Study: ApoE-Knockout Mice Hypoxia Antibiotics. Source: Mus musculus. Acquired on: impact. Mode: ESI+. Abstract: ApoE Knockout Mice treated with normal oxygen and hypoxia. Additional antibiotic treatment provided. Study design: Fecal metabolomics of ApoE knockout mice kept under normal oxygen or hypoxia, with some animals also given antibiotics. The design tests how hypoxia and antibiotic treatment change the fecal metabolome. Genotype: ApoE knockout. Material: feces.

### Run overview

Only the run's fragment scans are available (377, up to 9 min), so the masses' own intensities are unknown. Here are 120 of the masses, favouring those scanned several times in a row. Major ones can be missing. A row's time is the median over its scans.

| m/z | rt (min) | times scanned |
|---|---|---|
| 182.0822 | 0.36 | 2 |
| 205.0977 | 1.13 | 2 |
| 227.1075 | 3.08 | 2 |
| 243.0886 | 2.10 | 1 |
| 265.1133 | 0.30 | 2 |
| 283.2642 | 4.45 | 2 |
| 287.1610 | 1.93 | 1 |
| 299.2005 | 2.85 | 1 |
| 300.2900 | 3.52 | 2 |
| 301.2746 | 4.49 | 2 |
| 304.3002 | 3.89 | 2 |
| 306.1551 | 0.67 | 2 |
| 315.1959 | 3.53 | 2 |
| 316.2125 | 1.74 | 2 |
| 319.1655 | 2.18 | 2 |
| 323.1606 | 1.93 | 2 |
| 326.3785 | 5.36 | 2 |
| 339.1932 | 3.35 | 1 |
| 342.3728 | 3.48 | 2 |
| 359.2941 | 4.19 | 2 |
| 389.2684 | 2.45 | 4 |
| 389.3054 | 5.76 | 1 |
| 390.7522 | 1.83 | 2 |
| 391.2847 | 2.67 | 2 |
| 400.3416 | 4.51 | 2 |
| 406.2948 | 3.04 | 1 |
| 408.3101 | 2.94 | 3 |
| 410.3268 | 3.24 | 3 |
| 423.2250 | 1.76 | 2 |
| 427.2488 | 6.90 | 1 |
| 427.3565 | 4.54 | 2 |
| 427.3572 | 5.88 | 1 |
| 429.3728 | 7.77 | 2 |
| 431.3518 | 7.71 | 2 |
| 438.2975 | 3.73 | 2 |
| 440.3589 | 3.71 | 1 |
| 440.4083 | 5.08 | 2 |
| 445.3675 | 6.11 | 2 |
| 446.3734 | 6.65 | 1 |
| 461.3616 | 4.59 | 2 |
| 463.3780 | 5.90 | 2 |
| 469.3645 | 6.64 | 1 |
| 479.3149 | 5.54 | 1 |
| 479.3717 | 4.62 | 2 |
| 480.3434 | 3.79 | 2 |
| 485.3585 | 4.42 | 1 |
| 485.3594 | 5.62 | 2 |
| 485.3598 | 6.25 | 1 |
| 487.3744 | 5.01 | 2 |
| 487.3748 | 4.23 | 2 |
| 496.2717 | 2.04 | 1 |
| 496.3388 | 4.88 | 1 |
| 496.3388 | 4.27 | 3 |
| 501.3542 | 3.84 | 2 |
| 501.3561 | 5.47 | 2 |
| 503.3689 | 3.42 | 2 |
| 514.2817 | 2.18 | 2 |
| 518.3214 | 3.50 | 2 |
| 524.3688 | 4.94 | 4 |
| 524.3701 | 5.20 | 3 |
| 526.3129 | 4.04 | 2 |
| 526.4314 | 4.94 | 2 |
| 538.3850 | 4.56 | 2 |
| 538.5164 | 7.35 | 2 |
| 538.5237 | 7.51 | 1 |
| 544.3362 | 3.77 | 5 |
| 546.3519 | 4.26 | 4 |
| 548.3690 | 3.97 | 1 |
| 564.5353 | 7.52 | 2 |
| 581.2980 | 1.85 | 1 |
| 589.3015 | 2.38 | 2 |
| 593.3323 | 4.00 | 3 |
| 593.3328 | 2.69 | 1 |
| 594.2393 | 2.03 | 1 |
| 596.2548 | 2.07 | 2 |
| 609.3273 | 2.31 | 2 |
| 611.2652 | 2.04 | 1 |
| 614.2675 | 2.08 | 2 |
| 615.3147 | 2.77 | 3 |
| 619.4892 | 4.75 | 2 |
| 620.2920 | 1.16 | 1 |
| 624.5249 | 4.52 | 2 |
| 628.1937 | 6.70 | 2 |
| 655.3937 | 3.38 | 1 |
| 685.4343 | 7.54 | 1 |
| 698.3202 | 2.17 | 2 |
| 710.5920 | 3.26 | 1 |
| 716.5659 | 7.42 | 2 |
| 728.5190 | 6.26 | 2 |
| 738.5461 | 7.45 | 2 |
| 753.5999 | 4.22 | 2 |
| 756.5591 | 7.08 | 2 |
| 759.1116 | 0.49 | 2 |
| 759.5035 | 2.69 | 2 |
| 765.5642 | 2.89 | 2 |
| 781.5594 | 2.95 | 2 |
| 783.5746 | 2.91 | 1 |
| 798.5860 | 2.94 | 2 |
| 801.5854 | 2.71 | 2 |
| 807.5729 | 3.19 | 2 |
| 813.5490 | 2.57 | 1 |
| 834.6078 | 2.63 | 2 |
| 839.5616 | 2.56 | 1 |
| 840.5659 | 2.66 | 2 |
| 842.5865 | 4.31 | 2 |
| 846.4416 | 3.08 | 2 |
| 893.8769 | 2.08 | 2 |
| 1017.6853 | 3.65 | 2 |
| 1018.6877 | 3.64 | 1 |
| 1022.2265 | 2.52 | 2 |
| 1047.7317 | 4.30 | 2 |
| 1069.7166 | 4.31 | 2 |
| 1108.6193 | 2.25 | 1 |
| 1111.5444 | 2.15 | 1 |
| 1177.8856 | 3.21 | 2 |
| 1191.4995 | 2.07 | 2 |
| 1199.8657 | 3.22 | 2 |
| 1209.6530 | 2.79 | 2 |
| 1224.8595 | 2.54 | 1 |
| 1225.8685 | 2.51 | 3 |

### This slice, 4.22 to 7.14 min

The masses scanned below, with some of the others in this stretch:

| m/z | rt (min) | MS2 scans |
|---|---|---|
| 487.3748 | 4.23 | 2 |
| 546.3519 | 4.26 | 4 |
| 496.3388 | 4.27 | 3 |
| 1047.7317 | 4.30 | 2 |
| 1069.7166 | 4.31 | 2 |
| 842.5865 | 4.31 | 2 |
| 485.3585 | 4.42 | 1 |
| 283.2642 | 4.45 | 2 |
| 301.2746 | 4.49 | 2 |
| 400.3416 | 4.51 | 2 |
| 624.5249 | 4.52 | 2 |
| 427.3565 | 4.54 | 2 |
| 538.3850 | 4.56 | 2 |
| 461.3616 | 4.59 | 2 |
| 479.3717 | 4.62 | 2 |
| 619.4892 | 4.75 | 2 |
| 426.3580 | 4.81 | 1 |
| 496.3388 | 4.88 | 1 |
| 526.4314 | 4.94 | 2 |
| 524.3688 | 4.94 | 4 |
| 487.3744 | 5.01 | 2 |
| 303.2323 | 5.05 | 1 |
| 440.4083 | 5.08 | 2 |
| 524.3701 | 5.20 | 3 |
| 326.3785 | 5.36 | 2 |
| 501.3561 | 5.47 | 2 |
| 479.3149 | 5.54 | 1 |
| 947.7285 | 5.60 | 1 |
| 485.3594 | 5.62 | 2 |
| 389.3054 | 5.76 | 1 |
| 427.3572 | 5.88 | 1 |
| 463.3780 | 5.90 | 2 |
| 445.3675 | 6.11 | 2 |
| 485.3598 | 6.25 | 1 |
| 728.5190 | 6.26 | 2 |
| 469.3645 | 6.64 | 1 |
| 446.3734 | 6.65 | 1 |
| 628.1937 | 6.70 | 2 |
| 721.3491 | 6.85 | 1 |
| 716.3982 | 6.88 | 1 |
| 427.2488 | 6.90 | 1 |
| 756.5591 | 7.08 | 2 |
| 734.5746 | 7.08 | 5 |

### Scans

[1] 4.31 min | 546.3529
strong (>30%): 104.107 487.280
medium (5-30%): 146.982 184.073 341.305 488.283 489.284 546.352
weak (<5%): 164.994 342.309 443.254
C26H54NO7P, seen as [M+Na]+: LPC 18:0. The spectrum gives chain length, not branching or attachment site. (lysophosphatidylcholine).
Annotated peaks: 104.107 C5H14NO+; 146.982 C2H5NaO4P+; 341.305 C21H41O3+; 487.280 C23H45NaO7P+ (C3H9N lost); 546.352 C26H54NNaO7P+ precursor

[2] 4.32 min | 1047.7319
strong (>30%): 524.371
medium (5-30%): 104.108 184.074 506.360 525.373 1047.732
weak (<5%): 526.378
Comes out with scan 1, and together they fit one molecule, C26H54NO7P, as [M+Na]+ there and [2M+H]+ here. That would make the ion C52H109N2O14P2+.

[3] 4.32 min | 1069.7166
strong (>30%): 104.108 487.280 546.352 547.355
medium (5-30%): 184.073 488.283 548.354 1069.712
Comes out with scan 1, and together they fit one molecule, C26H54NO7P, as [M+Na]+ there and [2M+Na]+ here. The ion is then C52H108N2NaO14P2+.

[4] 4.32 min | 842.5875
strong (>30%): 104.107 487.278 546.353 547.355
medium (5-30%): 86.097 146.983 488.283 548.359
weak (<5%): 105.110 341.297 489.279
Best ion formula, uncertain: C46H85NO10P+. A better scan would help confirm this. (p = 0.75).
Annotated peaks: 86.097 C5H12N+; 104.107 C5H14NO+

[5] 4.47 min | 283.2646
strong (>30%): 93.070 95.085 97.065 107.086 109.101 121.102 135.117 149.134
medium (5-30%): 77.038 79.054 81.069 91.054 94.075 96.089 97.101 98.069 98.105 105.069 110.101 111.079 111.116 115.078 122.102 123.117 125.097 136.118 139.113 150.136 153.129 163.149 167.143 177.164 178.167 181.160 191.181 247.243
Likely formula C18H34O2 ([M+H]+, ion C18H35O2+). (p = 0.87).
Annotated peaks: 77.038 C6H5+; 79.054 C6H7+; 81.069 C6H9+; 91.054 C7H7+; 93.070 C7H9+; 95.085 C7H11+ (C11H24O2 lost); 97.065 C6H9O+ (C12H26O lost); 97.101 C7H13+ (C11H22O2 lost); 105.069 C8H9+; 107.086 C8H11+; 109.101 C8H13+ (C10H22O2 lost); 111.079 C7H11O+ (C11H24O lost); 111.116 C8H15+ (C10H20O2 lost); 121.102 C9H13+; 123.117 C9H15+ (C9H20O2 lost); 125.097 C8H13O+ (C10H22O lost); 135.117 C10H15+; 139.113 C9H15O+ (C9H20O lost); 153.129 C10H17O+ (C8H18O lost); 167.143 C11H19O+ (C7H16O lost); 181.160 C12H21O+ (C6H14O lost); 247.243 C18H31+ (2 H2O lost)

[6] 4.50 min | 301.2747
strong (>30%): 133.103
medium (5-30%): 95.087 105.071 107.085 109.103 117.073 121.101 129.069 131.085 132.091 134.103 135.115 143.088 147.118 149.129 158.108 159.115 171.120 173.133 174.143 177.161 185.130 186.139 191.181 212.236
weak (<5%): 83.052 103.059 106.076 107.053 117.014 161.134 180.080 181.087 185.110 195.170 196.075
Likely formula C18H36O3 ([M+H]+, ion C18H37O3+). A better scan would help confirm this. (p = 0.84).
Annotated peaks: 95.087 C7H11+; 105.071 C8H9+; 107.085 C8H11+; 109.103 C8H13+; 121.101 C9H13+; 133.103 C10H13+; 147.118 C11H15+; 161.134 C12H17+
Structure candidates for C18H36O3 [M+H]+, most likely first: methyl 9-hydroxyheptadecanoate, CCCCCCCCC(O)CCCCCCCC(=O)OC: 0.07; 8-hydroxyoctadecanoic acid, CCCCCCCCCCC(O)CCCCCCC(=O)O: 0.03; 7-hydroxyoctadecanoic acid, CCCCCCCCCCCC(O)CCCCCC(=O)O: 0.03; 9-hydroxy-octadecanoate, CCCCCCCCCC(O)CCCCCCCC(=O)O: 0.03; none of these: 0.84

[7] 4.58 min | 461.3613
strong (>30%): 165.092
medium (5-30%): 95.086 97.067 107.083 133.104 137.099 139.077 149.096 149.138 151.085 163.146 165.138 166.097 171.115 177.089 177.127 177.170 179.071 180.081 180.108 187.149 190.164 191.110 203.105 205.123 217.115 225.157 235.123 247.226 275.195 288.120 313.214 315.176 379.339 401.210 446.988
Best ion formula, uncertain: C29H49O4+. (p = 0.80). Likely class: Prenol lipids.
Annotated peaks: 95.086 C7H11+; 139.077 C8H11O2+; 149.096 C10H13O+; 165.092 C10H13O2+; 177.127 C12H17O+; 179.071 C10H11O3+; 187.149 C14H19+; 205.123 C13H17O2+; 247.226 C14H31O3+; 379.339 C28H43+
Structure candidates for C29H48O4 [M+H]+, most likely first: 13'-carboxy-alpha-tocopherol, Cc1c(C)c2c(c(C)c1O)CCC(C)(CCCC(C)CCCC(C)CCCC(C)C(=O)O)O2: 0.40; none of these: 0.60

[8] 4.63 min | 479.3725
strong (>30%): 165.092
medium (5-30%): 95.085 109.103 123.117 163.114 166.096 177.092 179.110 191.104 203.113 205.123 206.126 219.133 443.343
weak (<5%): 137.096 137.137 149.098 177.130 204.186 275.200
Likely formula C29H50O5 ([M+H]+, ion C29H51O5+). A better scan would help confirm this. (p = 0.74).
Annotated peaks: 95.085 C7H11+; 109.103 C8H13+; 123.117 C9H15+; 137.096 C9H13O+; 165.092 C10H13O2+; 177.092 C11H13O2+; 205.123 C13H17O2+; 275.200 C18H27O2+
Structure candidates for C29H50O5 [M+H]+, most likely first: Cc1c(C)c2c(c(C)c1O)CCC(C)(CCCC(C)CCCC(C)(O)CCC(O)C(C)(C)O)O2: 0.17; Cc1c(C)c2c(c(C)c1O)CCC(C)(CCCC(CO)CCCC(CO)CCCC(C)CO)O2: 0.07; CCC(O)C(O)CCC(C)(O)CCCC(C)CCCC1(C)CCc2c(C)c(O)c(C)c(C)c2O1: 0.05; none of these: 0.71

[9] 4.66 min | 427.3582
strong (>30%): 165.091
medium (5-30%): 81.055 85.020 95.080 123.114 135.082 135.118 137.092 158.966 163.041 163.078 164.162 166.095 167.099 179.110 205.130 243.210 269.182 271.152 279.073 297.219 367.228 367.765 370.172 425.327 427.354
Best ion formula, uncertain: C29H47O2+. (p = 0.56).
Annotated peaks: 135.082 C9H11O+; 135.118 C10H15+; 165.091 C10H13O2+; 243.210 C18H27+ (C11H20O2 lost); 427.354 C29H47O2+ precursor

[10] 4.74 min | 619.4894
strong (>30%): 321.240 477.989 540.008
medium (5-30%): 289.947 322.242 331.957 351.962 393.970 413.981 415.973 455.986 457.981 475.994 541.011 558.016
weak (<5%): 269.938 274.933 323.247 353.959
Ion formula C36H68NaO6+; adduct and structure open. Much of the strong signal is not assigned to this ion.

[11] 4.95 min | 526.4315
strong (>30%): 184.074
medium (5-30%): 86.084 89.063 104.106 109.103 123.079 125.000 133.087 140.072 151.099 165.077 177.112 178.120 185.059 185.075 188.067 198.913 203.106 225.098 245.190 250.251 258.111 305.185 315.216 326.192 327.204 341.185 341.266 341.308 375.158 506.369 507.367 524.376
Low-mass fragments fit 140.072 C7H10NO2+, 109.103 C8H13+.

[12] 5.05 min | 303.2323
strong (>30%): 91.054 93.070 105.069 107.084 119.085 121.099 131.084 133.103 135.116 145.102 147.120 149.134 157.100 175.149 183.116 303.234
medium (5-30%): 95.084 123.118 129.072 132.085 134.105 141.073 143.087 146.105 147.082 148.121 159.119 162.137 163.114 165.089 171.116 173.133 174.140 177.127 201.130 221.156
Ion formula C20H31O2+; adduct and structure open. (p = 1.00).
Annotated peaks: 91.054 C7H7+; 93.070 C7H9+; 105.069 C8H9+ (C12H22O2 lost); 119.085 C9H11+ (C11H20O2 lost); 123.118 C9H15+ (C11H16O2 lost); 129.072 C10H9+ (C10H22O2 lost); 133.103 C10H13+ (C10H18O2 lost); 135.116 C10H15+ (C10H16O2 lost); 143.087 C11H11+ (C9H20O2 lost); 145.102 C11H13+ (C9H18O2 lost); 147.082 C10H11O+ (C10H20O lost); 149.134 C11H17+ (C9H14O2 lost); 159.119 C12H15+ (C8H16O2 lost); 171.116 C13H15+ (C7H16O2 lost); 173.133 C13H17+ (C7H14O2 lost); 175.149 C13H19+ (C7H12O2 lost); 177.127 C12H17O+ (C8H14O lost); 201.130 C14H17O+ (C6H14O lost); 221.156 C14H21O2+ (C6H10 lost); 303.234 C20H31O2+ precursor

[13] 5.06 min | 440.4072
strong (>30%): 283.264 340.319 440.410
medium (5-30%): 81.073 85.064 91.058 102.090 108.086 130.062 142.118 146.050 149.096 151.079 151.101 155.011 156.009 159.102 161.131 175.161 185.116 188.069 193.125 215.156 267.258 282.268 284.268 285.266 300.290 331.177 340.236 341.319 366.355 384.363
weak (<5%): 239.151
Best ion formula, uncertain: C27H54NO3+. A better scan would help confirm this. (p = 0.88).
Annotated peaks: 85.064 C5H9O+; 149.096 C10H13O+; 159.102 C8H15O3+; 283.264 C18H35O2+ (C9H19NO lost); 300.290 C18H38NO2+ (C9H16O lost); 340.319 C21H42NO2+ (C6H12O lost); 341.319 C25H41+; 440.410 C27H54NO3+ precursor

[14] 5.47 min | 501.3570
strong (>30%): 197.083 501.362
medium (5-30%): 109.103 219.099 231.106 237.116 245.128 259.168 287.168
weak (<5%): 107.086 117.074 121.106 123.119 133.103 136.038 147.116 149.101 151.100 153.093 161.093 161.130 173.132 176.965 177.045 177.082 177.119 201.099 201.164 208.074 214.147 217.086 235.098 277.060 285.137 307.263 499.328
Best ion formula, uncertain: C31H49O5+. (p = 0.55).
Annotated peaks: 107.086 C8H11+; 109.103 C8H13+; 173.132 C13H17+; 197.083 C10H13O4+; 201.164 C15H21+; 217.086 C13H13O3+; 235.098 C13H15O4+; 259.168 C17H23O2+; 307.263 C20H35O2+ (C11H14O3 lost); 501.362 C31H49O5+ precursor

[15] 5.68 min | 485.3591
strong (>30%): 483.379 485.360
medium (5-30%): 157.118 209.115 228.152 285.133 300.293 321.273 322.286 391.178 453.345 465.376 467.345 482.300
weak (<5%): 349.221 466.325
Best ion formula, uncertain: C29H50NaO4+. This ion alone may not settle the call.

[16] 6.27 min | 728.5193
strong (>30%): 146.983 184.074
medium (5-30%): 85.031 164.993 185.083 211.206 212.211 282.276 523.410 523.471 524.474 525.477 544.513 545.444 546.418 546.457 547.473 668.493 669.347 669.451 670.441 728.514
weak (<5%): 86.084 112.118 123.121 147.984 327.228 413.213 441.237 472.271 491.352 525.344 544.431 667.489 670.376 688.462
Best ion formula, uncertain: C38H76NNaO8P+. (p = 0.75). Likely class: Glycerophospholipids.
Annotated peaks: 146.983 C2H5NaO4P+; 164.993 C2H7NaO5P+; 211.206 C14H27O+; 441.237 C21H39NaO6P+; 669.451 C35H67NaO8P+ (C3H9N lost); 670.441 C34H66NNaO8P+ (C4H10 lost); 728.514 C38H76NNaO8P+ precursor

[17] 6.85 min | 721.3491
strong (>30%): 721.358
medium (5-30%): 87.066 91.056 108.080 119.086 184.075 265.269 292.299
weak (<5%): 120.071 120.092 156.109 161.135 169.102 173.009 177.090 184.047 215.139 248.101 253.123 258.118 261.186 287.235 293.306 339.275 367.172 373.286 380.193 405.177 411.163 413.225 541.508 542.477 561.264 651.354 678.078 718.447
Low-mass fragments fit 169.102 C13H13+, 119.086 C9H11+.

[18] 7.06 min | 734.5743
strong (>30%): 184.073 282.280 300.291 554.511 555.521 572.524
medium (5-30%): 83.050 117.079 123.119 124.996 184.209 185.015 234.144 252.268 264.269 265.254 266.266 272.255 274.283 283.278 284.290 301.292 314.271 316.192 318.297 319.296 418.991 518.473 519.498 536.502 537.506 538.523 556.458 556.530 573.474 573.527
Formula candidates: C47H76NO5+ 0.10. Mass differences fit C6H10O5 to 572.524, C6H12O6 to 554.511.

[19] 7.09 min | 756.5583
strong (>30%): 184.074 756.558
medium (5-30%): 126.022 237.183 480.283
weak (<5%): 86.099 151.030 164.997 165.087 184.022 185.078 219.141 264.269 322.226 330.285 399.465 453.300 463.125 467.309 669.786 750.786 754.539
Probably PC 34:3, C42H78NO8P, as [M+H]+. A better scan would help confirm this. (p = 0.72).
Annotated peaks: 184.074 C5H15NO4P+; 264.269 C18H34N+; 453.300 C22H46O7P+; 756.558 C42H79NO8P+ precursor

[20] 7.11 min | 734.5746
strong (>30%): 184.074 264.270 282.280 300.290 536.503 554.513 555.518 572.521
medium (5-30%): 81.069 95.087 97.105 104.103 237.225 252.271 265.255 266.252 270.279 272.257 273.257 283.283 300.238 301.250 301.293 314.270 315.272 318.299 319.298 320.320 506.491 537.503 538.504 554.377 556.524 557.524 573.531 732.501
Tentative: HexCer 34:0;O4 (C40H79NO10, [M+H]+). (hexosylceramide).
Annotated peaks: 264.270 C18H34N+; 265.255 C18H33O+; 272.257 C16H34NO2+; 282.280 C18H36NO+; 300.290 C18H38NO2+; 314.270 C18H36NO3+; 318.299 C18H40NO3+; 536.503 C34H66NO3+ (C6H14O7 lost); 554.513 C34H68NO4+ (C6H12O6 lost); 573.531 C38H69O3+

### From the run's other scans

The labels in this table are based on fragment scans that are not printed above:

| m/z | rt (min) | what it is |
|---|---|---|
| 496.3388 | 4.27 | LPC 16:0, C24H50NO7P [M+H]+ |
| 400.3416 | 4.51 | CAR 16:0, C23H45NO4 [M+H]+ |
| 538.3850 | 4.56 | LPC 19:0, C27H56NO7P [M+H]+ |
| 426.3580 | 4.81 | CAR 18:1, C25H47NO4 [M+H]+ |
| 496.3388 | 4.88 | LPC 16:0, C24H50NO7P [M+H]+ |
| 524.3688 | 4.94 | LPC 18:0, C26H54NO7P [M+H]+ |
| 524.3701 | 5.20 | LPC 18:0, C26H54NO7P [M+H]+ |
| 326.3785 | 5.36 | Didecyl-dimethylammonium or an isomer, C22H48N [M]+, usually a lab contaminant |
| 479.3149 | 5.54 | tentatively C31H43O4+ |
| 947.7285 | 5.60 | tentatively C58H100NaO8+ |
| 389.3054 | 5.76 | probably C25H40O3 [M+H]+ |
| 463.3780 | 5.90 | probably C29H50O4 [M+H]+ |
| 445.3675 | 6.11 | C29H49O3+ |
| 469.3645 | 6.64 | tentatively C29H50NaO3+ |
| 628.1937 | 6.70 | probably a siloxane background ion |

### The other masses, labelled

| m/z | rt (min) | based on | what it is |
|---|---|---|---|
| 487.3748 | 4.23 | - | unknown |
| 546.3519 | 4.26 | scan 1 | putatively LPC 18:0, C26H54NO7P [M+Na]+ |
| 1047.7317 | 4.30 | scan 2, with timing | probably [2M+H]+ of the molecule that gives 546.3519 (putatively LPC 18:0) |
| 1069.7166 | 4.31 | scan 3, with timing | probably [2M+Na]+ of the molecule that gives 546.3519 (putatively LPC 18:0) |
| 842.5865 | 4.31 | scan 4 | tentatively C46H85NO10P+ |
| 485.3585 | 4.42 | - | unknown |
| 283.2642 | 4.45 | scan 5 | probably C18H34O2 [M+H]+ |
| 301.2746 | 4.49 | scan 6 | probably C18H36O3 [M+H]+ |
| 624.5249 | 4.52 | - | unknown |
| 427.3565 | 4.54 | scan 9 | tentatively C29H47O2+ |
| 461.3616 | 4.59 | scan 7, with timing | probably [M+H-H2O]+ of the molecule that gives 479.3717 (C29H50O5) |
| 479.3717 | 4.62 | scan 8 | probably C29H50O5 [M+H]+ |
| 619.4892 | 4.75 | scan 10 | probably C36H68NaO6+ (the spectrum may be mixed) |
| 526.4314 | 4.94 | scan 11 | unknown |
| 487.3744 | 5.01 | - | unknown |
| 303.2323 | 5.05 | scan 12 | C20H31O2+ |
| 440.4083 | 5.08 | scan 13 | tentatively C27H54NO3+ |
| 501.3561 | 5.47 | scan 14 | tentatively C31H49O5+ |
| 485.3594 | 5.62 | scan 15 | tentatively C29H50NaO4+ |
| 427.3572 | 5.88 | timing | probably [M+H-2H2O]+ of the molecule that gives 463.3780 (C29H50O4) |
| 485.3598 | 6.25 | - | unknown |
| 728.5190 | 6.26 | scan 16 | tentatively C38H76NNaO8P+ |
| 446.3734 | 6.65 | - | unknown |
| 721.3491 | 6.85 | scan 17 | unknown |
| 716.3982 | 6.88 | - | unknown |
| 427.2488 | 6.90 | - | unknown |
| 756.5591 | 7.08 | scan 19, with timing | likely PC 34:3, C42H78NO8P [M+H]+, though it may just be [M+Na]+ of the molecule that gives 734.5746 (tentatively HexCer 34:0;O4 or an isomer) |
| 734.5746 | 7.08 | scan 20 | tentatively HexCer 34:0;O4 or an isomer, C40H79NO10 [M+H]+ |

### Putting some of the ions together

- At 4.26 min, 3 masses probably come from one molecule, putatively LPC 18:0 (C26H54NO7P): 546.3519 [M+Na]+, 1047.7317 [2M+H]+ and 1069.7166 [2M+Na]+.
- At 4.62 min, 2 masses probably come from one molecule, C29H50O5: 479.3717 [M+H]+ and 461.3616 [M+H-H2O]+.
- At 5.90 min, 2 masses probably come from one molecule, C29H50O4: 463.3780 [M+H]+ and 427.3572 [M+H-2H2O]+.